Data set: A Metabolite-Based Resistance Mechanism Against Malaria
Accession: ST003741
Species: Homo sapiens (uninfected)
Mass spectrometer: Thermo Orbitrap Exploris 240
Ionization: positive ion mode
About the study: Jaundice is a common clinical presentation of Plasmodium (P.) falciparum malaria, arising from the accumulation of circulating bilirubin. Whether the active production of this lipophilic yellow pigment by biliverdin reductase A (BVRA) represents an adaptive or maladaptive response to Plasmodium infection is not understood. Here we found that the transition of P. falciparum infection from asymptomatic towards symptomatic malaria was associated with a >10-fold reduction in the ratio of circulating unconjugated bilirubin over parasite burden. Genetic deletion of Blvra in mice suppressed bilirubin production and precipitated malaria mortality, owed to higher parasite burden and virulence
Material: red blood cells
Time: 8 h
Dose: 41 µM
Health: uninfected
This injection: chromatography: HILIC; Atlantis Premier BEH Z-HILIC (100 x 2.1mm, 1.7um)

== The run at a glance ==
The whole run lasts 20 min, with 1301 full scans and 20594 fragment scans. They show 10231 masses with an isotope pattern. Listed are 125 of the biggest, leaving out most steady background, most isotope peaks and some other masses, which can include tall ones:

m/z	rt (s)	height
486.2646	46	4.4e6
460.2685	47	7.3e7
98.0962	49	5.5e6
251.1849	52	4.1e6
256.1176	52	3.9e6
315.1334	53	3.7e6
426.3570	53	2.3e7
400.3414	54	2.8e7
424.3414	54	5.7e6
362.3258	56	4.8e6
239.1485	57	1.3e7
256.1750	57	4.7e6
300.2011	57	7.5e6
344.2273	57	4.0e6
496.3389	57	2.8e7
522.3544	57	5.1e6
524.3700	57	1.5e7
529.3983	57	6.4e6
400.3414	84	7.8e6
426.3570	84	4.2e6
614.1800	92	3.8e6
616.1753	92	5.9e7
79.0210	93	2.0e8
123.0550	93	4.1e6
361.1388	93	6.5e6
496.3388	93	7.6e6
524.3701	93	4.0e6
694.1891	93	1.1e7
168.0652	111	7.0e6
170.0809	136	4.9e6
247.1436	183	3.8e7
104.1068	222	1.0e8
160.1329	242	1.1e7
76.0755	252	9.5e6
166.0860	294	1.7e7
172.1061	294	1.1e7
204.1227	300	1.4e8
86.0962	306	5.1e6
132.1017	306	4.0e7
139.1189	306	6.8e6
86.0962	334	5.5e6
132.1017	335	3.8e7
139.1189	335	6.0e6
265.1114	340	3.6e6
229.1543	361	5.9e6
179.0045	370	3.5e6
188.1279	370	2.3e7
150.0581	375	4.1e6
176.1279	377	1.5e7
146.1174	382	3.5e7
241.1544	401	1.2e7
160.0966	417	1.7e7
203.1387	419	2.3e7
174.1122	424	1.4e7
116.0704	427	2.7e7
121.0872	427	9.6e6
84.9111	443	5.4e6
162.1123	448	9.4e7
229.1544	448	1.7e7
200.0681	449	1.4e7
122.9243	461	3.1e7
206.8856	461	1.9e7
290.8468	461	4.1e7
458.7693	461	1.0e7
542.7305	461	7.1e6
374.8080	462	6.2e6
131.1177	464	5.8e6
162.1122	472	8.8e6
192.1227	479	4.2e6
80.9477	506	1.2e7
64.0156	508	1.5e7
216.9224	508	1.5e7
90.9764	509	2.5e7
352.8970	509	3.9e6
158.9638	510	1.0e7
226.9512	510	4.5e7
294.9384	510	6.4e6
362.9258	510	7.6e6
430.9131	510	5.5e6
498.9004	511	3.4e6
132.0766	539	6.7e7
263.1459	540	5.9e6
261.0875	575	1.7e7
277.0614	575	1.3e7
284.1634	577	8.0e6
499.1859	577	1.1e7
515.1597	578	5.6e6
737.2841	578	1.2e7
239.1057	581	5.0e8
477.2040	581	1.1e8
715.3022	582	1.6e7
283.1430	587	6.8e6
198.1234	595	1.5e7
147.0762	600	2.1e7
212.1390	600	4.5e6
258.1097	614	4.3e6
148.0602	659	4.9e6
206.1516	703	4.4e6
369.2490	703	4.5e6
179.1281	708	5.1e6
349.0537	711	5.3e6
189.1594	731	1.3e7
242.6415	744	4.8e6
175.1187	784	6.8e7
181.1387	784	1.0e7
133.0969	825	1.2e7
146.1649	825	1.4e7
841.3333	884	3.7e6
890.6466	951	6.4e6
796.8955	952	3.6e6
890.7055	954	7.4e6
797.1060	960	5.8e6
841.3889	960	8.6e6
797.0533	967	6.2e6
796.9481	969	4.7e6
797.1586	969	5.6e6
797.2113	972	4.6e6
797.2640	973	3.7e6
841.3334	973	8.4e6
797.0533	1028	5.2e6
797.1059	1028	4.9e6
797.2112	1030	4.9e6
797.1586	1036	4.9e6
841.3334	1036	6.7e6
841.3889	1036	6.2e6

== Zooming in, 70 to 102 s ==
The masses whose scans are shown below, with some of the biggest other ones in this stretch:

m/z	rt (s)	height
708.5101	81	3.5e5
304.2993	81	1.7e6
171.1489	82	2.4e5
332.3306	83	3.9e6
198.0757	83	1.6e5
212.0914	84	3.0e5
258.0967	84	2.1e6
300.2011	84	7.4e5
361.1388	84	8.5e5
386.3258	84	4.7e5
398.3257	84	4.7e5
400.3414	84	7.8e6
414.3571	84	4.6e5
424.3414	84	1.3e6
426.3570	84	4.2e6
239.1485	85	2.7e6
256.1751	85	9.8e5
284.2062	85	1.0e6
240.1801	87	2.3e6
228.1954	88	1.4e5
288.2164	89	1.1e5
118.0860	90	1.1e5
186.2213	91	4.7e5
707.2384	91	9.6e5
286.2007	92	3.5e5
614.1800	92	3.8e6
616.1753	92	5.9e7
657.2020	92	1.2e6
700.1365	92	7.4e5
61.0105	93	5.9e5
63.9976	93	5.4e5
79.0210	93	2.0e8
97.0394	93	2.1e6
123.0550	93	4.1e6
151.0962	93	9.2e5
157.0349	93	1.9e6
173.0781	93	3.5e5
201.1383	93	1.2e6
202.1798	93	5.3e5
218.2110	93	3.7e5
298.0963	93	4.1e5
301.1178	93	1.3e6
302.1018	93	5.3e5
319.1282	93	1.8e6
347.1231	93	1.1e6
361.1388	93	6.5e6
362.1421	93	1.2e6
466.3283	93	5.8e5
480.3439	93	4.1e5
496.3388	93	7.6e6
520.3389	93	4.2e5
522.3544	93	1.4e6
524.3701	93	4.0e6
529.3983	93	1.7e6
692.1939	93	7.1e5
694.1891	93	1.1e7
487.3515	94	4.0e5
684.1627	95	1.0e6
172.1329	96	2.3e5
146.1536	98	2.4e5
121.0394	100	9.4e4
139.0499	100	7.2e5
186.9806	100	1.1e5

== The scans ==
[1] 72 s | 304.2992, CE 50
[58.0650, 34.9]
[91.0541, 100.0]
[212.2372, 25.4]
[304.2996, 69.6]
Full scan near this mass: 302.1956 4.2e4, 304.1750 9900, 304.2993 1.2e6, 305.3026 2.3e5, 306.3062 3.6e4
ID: [M]+ of C21H38N: Benzododecinium, CCCCCCCCCCCC[N+](C)(C)Cc1ccccc1, or an isomer much like it.
Peak formulas, by exact mass: 304.2996 C21H38N+ precursor; 212.2372 C14H30N+ (C7H8 lost); 91.0541 C7H7+; 58.0650 C3H8N+

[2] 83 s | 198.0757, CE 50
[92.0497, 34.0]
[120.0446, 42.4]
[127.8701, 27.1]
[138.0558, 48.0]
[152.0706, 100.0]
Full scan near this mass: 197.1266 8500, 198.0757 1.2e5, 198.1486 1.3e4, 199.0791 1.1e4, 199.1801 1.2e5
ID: Ion C9H12NO4+, likely [M+H]+ of C9H11NO4; structure open.
Peak formulas, by exact mass: 152.0706 C8H10NO2+ (CH2O2 lost); 120.0446 C7H6NO+ (C2H6O3 lost); 92.0497 C6H6N+

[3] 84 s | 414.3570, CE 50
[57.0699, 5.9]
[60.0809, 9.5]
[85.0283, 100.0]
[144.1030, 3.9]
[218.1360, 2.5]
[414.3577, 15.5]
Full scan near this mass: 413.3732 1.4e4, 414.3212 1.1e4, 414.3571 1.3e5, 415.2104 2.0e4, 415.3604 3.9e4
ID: Composition C24H48NO4+; not identified further. Class: Fatty Acyls.
Peak formulas, by exact mass: 414.3577 C24H48NO4+ precursor; 85.0283 C4H5O2+; 60.0809 C3H10N+; 57.0699 C4H9+

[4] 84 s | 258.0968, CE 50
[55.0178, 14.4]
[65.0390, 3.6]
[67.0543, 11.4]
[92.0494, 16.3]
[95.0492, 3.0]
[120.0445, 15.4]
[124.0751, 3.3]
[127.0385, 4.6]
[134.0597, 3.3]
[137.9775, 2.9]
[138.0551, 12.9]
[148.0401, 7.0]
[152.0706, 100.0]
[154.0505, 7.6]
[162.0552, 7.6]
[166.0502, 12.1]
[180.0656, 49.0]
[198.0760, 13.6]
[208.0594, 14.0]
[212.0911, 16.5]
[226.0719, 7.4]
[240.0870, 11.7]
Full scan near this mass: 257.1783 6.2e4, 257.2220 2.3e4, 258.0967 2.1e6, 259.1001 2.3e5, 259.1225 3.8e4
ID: Ion C11H16NO6+, likely [M+H]+ of C11H15NO6; structure open.
Possible structures for C11H15NO6 [M+H]+ (probability): COC(=O)CCC(C#N)(CCC(=O)O)C(=O)OC (in silico) 0.09; COC(=O)C(CC(=O)O)C1N=CCCC1C(=O)O 0.05; COC(=O)C1C(C(=O)O)C2CCC1N2C(=O)OC 0.03; none of these 0.83
Peak formulas, by exact mass: 240.0870 C11H14NO5+ (H2O lost); 212.0911 C10H14NO4+ (CH2O2 lost); 208.0594 C10H10NO4+; 198.0760 C9H12NO4+ (C2H4O2 lost); 180.0656 C9H10NO3+ (C2H6O3 lost); 166.0502 C8H8NO3+ (C3H8O3 lost); 162.0552 C9H8NO2+; 154.0505 C7H8NO3+; 152.0706 C8H10NO2+; 148.0401 C8H6NO2+; 138.0551 C7H8NO2+; 127.0385 C6H7O3+; 120.0445 C7H6NO+; 92.0494 C6H6N+; 67.0543 C5H7+; 55.0178 C3H3O+

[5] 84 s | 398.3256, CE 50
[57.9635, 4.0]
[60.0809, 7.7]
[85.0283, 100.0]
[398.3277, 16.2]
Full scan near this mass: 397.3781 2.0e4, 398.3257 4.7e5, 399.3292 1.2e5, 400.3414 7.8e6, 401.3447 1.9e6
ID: Composition C23H44NO4+; not identified further.
Peak formulas, by exact mass: 398.3277 C23H44NO4+ precursor; 85.0283 C4H5O2+; 60.0809 C3H10N+

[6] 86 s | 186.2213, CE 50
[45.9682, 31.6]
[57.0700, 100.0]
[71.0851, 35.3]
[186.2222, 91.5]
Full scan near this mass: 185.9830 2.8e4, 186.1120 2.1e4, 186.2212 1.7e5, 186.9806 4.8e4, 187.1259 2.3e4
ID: Composition C12H28N+; not identified further.
Peak formulas, by exact mass: 186.2222 C12H28N+ precursor; 71.0851 C5H11+; 57.0700 C4H9+

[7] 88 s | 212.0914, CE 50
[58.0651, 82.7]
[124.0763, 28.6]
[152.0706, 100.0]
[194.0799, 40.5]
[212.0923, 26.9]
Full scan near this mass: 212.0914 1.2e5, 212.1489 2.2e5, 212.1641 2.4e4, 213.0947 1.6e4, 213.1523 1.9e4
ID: Comes out with scan 4, whose fragments include this mass, so it may be a piece broken off in the ion source. Without that clue: Composition C10H14NO4+; not identified further.
Peak formulas, by exact mass: 212.0923 C10H14NO4+ precursor; 152.0706 C8H10NO2+ (C2H4O2 lost); 124.0763 C7H10NO+ (C3H4O3 lost); 58.0651 C3H8N+

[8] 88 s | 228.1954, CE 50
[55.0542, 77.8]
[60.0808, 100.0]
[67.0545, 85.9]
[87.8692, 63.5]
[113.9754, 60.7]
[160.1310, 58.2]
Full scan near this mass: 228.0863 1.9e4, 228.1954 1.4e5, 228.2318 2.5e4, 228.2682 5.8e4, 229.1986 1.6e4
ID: Composition C13H26NO2+; not identified further.
Peak formulas, by exact mass: 67.0545 C5H7+; 60.0808 C3H10N+; 55.0542 C4H7+

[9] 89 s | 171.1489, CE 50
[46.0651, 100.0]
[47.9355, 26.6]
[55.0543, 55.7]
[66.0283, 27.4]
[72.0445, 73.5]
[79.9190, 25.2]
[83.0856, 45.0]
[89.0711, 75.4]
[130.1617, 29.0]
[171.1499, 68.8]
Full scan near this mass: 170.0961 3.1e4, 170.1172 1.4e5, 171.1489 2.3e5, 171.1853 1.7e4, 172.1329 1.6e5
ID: [M+H]+ of C9H18N2O: 3-Cyclohexyl-1,1-dimethylurea, CN(C)C(=O)NC1CCCCC1, or an isomer much like it.
Possible structures for C9H18N2O [M+H]+ (probability): 3-Cyclohexyl-1,1-dimethylurea, CN(C)C(=O)NC1CCCCC1 0.45; none of these 0.55
Peak formulas, by exact mass: 171.1499 C9H19N2O+ precursor; 89.0711 C3H9N2O+ (C6H10 lost); 83.0856 C6H11+ (C3H8N2O lost); 72.0445 C3H6NO+ (C6H13N lost); 55.0543 C4H7+; 46.0651 C2H8N+

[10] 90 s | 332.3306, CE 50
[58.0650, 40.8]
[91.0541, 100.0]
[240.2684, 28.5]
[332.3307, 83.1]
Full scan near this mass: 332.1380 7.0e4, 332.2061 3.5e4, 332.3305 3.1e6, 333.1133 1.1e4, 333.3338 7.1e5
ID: [M]+ of C23H42N: Benzyl-dimethyl-tetradecylammonium, CCCCCCCCCCCCCC[N+](C)(C)Cc1ccccc1, or an isomer much like it. Class: Benzene and substituted derivatives.
Peak formulas, by exact mass: 332.3307 C23H42N+ precursor; 240.2684 C16H34N+ (C7H8 lost); 91.0541 C7H7+; 58.0650 C3H8N+

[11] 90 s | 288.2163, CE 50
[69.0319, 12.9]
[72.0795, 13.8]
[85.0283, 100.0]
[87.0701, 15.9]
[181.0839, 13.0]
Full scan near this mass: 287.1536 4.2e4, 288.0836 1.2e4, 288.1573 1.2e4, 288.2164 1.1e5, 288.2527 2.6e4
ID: Composition C15H30NO4+; not identified further.
Peak formulas, by exact mass: 85.0283 C4H5O2+

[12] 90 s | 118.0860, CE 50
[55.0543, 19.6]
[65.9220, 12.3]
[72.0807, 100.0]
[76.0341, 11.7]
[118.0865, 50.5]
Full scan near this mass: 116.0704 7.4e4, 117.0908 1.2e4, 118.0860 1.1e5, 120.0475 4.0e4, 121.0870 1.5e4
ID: Composition C5H12NO2+; not identified further. Class: Carboxylic acids and derivatives.
Peak formulas, by exact mass: 118.0865 C5H12NO2+ precursor; 72.0807 C4H10N+ (CH2O2 lost); 55.0543 C4H7+ (CH5NO2 lost)

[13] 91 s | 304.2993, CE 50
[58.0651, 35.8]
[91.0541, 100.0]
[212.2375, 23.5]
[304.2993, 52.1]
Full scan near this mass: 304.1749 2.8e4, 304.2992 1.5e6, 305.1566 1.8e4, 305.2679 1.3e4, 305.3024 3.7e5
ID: [M]+ of C21H38N: Benzododecinium, CCCCCCCCCCCC[N+](C)(C)Cc1ccccc1, or an isomer much like it.
Peak formulas, by exact mass: 304.2993 C21H38N+ precursor; 212.2375 C14H30N+ (C7H8 lost); 91.0541 C7H7+; 58.0651 C3H8N+

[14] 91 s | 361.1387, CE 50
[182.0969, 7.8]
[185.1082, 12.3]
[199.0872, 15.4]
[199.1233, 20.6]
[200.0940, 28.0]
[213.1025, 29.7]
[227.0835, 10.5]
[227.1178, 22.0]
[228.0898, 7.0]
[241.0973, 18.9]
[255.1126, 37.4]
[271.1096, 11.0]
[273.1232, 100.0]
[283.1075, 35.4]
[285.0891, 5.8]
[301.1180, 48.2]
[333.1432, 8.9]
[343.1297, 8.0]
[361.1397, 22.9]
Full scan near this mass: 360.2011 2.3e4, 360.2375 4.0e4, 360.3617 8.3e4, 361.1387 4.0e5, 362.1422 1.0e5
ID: Ion C18H21N2O6+, likely [M+H]+ of C18H20N2O6; structure open.
Possible structures for C18H20N2O6 [M+H]+ (probability): CC1=C(CCC(=O)O)C(=Cc2[nH]c(C=O)c(C)c2CCC(=O)O)NC1=O (in silico) 0.09; Cc1c(-c2[nH]c(C=O)c(CCC(=O)O)c2C)[nH]c(C=O)c1CCC(=O)O (in silico) 0.03; Cc1c(C=O)[nH]c(-c2[nH]c(C=O)c(C)c2CCC(=O)O)c1CCC(=O)O (in silico) 0.03; none of these 0.85
Peak formulas, by exact mass: 361.1397 C18H21N2O6+ precursor; 333.1432 C17H21N2O5+ (CO lost); 301.1180 C16H17N2O4+ (C2H4O2 lost); 283.1075 C16H15N2O3+ (C2H6O3 lost); 273.1232 C15H17N2O3+ (C3H4O3 lost); 255.1126 C15H15N2O2+; 241.0973 C14H13N2O2+; 227.1178 C14H15N2O+; 213.1025 C13H13N2O+; 200.0940 C12H12N2O+•; 199.1233 C13H15N2+; 199.0872 C12H11N2O+; 182.0969 C13H12N+

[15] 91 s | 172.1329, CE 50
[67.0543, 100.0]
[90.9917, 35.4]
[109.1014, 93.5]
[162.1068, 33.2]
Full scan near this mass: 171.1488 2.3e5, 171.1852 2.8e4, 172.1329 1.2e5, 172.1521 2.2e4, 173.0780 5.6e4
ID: Composition C9H18NO2+; not identified further.
Peak formulas, by exact mass: 109.1014 C8H13+ (CH5NO2 lost); 67.0543 C5H7+

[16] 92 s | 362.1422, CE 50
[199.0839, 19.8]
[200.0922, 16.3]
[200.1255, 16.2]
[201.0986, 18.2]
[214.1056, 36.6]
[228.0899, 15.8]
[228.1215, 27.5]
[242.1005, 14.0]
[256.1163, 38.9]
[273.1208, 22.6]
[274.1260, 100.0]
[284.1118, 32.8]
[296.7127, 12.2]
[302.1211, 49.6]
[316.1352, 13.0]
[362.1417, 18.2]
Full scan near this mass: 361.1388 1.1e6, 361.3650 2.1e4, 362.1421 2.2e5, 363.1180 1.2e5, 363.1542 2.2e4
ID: Tentative composition C18H21N2O6+. What was isolated is the M+1 isotope of that ion.

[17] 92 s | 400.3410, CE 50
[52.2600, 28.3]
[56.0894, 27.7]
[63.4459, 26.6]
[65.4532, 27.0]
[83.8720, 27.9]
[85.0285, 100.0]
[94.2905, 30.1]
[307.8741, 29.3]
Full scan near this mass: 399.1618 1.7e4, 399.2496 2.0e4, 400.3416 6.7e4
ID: Tentative composition C23H46NO4+. Much of the strong signal is not assigned to this ion.

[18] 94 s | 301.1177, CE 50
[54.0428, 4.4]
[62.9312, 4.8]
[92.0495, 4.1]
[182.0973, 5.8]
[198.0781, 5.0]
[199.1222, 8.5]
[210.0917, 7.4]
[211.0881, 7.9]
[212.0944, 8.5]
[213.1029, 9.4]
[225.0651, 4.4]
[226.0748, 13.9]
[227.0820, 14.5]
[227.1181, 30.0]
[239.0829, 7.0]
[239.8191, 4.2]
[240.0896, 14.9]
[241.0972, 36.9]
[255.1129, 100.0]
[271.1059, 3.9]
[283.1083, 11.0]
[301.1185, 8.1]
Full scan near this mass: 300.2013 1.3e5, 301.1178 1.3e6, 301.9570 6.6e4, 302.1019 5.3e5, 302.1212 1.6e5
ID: Comes out with scan 14, whose fragments include this mass, so it may be a piece formed before the scan. Without that clue: Composition C16H17N2O4+; not identified further.
Peak formulas, by exact mass: 301.1185 C16H17N2O4+ precursor; 283.1083 C16H15N2O3+ (H2O lost); 255.1129 C15H15N2O2+ (CH2O2 lost); 241.0972 C14H13N2O2+ (C2H4O2 lost); 240.0896 C14H12N2O2+•; 227.1181 C14H15N2O+ (C2H2O3 lost); 227.0820 C13H11N2O2+ (C3H6O2 lost); 225.0651 C13H9N2O2+ (C3H8O2 lost); 213.1029 C13H13N2O+ (C3H4O3 lost); 210.0917 C14H12NO+ (C2H5NO3 lost); 199.1222 C13H15N2+; 92.0495 C6H6N+

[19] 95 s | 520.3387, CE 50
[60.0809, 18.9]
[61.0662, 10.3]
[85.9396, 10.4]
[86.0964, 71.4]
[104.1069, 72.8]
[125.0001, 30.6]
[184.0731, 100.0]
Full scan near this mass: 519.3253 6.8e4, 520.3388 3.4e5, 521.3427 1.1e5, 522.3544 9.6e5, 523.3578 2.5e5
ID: Fragments are those of a lysophosphatidylcholine. Mass fits LPC 18:2, C26H50NO7P, as [M+H]+.
Peak formulas, by exact mass: 184.0731 C5H15NO4P+; 125.0001 C2H6O4P+; 104.1069 C5H14NO+; 86.0964 C5H12N+; 60.0809 C3H10N+

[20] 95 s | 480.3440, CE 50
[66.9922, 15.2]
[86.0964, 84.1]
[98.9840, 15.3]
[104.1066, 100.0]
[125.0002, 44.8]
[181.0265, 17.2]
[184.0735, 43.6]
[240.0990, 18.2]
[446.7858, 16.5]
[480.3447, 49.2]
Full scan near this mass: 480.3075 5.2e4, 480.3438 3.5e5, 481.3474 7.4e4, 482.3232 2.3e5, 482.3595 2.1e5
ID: Ion C24H51NO6P+, likely [M+H]+ of C24H50NO6P; structure open.
Peak formulas, by exact mass: 480.3447 C24H51NO6P+ precursor; 240.0990 C8H19NO5P+; 184.0735 C5H15NO4P+; 181.0265 C5H10O5P+; 125.0002 C2H6O4P+; 104.1066 C5H14NO+; 98.9840 H4O4P+; 86.0964 C5H12N+

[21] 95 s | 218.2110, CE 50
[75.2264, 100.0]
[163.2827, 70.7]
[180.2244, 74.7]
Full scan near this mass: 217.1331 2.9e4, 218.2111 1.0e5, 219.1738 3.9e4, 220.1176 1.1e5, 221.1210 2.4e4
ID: Composition C12H28NO2+; not identified further. This scan alone may not settle the call. Much of the strong signal is not assigned to this ion.

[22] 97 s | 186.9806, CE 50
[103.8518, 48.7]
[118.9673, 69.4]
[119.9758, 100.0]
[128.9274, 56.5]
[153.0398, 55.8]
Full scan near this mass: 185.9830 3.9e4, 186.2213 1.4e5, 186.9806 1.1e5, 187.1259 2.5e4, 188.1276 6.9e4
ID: Reads as inorganic or metal-containing ion.

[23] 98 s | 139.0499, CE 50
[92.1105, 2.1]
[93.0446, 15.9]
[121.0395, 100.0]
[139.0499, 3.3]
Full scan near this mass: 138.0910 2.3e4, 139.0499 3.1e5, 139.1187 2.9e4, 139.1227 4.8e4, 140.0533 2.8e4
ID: Ion C6H7N2O2+, likely [M+H]+ of C6H6N2O2; structure open.
Possible structures for C6H6N2O2 [M+H]+ (probability): Urocanic acid, O=C(O)C=Cc1cnc[nH]1 0.43; 2-aminonicotinic acid, Nc1ncccc1C(=O)O 0.05; Nicoxamat, O=C(NO)c1cccnc1 0.03; none of these 0.49
Peak formulas, by exact mass: 139.0499 C6H7N2O2+ precursor; 121.0395 C6H5N2O+ (H2O lost); 93.0446 C5H5N2+ (CH2O2 lost)

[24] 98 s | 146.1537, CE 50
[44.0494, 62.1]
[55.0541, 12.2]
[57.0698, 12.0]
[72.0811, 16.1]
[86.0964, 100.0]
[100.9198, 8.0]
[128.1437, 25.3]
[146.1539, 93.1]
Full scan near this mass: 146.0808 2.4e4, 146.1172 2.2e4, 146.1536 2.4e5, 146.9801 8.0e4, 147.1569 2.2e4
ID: Ion C8H20NO+, likely [M+H]+ of C8H19NO; structure open. Class: Organonitrogen compounds.
Possible structures for C8H19NO [M+H]+ (probability): N,N-dibutylhydroxylamine, CCCCN(O)CCCC 0.07; 4-(butylamino)butan-2-ol, CCCCNCCC(C)O 0.06; none of these 0.87
Peak formulas, by exact mass: 146.1539 C8H20NO+ precursor; 128.1437 C8H18N+ (H2O lost); 86.0964 C5H12N+ (C3H8O lost); 72.0811 C4H10N+ (C4H10O lost); 57.0698 C4H9+ (C4H11NO lost); 55.0541 C4H7+; 44.0494 C2H6N+

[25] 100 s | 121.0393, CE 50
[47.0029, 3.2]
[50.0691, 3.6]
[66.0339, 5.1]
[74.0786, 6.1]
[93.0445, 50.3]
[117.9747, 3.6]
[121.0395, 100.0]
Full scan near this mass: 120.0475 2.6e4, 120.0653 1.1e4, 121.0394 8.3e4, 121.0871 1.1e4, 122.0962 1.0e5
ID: Appears at about the same time as scan 23, and the two masses fit one molecule, C6H6N2O2, as [M+H]+ there and [M+H-H2O]+ here. That would make the ion C6H5N2O+.
Peak formulas, by exact mass: 121.0395 C6H5N2O+ precursor; 93.0445 C5H5N2+ (CO lost); 66.0339 C4H4N+ (C2HNO lost)

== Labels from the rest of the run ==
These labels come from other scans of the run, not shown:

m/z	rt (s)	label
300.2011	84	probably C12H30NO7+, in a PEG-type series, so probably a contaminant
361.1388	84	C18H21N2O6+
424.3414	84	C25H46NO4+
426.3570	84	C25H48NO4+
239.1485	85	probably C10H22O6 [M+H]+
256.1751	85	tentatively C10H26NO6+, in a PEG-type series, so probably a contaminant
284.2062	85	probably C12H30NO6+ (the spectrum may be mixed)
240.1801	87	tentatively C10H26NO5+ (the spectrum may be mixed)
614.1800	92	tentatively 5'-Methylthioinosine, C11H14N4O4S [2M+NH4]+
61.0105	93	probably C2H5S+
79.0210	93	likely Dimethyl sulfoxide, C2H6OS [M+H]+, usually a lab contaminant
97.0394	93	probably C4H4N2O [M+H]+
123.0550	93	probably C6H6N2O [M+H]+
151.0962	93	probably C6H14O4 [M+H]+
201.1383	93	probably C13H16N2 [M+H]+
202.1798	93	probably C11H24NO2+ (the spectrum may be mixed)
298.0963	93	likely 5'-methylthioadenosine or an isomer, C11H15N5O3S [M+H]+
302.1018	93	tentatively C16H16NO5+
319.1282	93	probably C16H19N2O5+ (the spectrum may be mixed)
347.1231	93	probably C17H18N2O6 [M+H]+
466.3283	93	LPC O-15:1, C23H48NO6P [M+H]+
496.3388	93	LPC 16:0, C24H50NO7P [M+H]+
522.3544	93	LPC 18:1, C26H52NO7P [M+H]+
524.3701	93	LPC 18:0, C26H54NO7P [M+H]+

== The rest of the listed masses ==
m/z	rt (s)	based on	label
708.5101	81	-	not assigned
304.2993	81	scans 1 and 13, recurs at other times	Benzododecinium or an isomer, C21H38N [M]+, usually a lab contaminant (perhaps background, or a peak's tail)
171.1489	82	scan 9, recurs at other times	3-Cyclohexyl-1,1-dimethylurea or an isomer, C9H18N2O [M+H]+ (perhaps background, or a peak's tail)
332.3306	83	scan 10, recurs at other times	Benzyl-dimethyl-tetradecylammonium or an isomer, C23H42N [M]+, usually a lab contaminant (perhaps background, or a peak's tail)
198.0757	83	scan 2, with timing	C9H12NO4+, probably an in-source fragment of the molecule that gives 258.0967 (C11H15NO6)
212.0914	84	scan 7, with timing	C10H14NO4+, probably an in-source fragment of the molecule that gives 258.0967 (C11H15NO6)
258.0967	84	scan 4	probably C11H15NO6 [M+H]+
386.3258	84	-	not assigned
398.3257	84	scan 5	C23H44NO4+
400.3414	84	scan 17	tentatively C23H46NO4+ (the spectrum may be mixed)
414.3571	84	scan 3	C24H48NO4+
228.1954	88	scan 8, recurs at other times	C13H26NO2+ (perhaps background, or a peak's tail)
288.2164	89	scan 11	C15H30NO4+
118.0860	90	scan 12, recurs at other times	C5H12NO2+ (perhaps background, or a peak's tail)
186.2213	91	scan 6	C12H28N+
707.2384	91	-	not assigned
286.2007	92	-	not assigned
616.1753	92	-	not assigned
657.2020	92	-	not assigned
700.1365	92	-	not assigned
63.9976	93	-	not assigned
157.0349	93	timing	probably [2M+H]+ of the molecule that gives 79.0210 (likely Dimethyl sulfoxide), usually a lab contaminant
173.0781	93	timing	probably [M+Na]+ of the molecule that gives 151.0962 (C6H14O4)
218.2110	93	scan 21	probably C12H28NO2+ (the spectrum may be mixed)
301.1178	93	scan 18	C16H17N2O4+
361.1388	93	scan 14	probably C18H20N2O6 [M+H]+
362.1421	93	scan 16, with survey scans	probably an isotope peak of 361.1388
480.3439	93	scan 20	probably C24H50NO6P [M+H]+
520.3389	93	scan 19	LPC 18:2, C26H50NO7P [M+H]+
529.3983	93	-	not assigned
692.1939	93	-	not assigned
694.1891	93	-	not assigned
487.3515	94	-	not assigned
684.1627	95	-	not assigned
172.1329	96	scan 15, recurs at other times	C9H18NO2+ (perhaps background, or a peak's tail)
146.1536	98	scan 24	probably C8H19NO [M+H]+
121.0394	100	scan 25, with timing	probably [M+H-H2O]+ of the molecule that gives 139.0499 (C6H6N2O2)
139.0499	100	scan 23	probably C6H6N2O2 [M+H]+
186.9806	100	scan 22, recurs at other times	probably an inorganic or metal-containing ion (perhaps background, or a peak's tail)

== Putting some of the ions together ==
- At 84 s, 3 masses probably come from one molecule, C11H15NO6: 258.0967 [M+H]+, 198.0757 fragment and 212.0914 fragment.
- At 93 s, 2 masses probably come from one molecule, likely Dimethyl sulfoxide (C2H6OS), usually a lab contaminant: 79.0210 [M+H]+ and 157.0349 [2M+H]+.
- At 93 s, 2 masses probably come from one molecule, C6H14O4: 151.0962 [M+H]+ and 173.0781 [M+Na]+.
- At 100 s, 2 masses probably come from one molecule, C6H6N2O2: 139.0499 [M+H]+ and 121.0394 [M+H-H2O]+.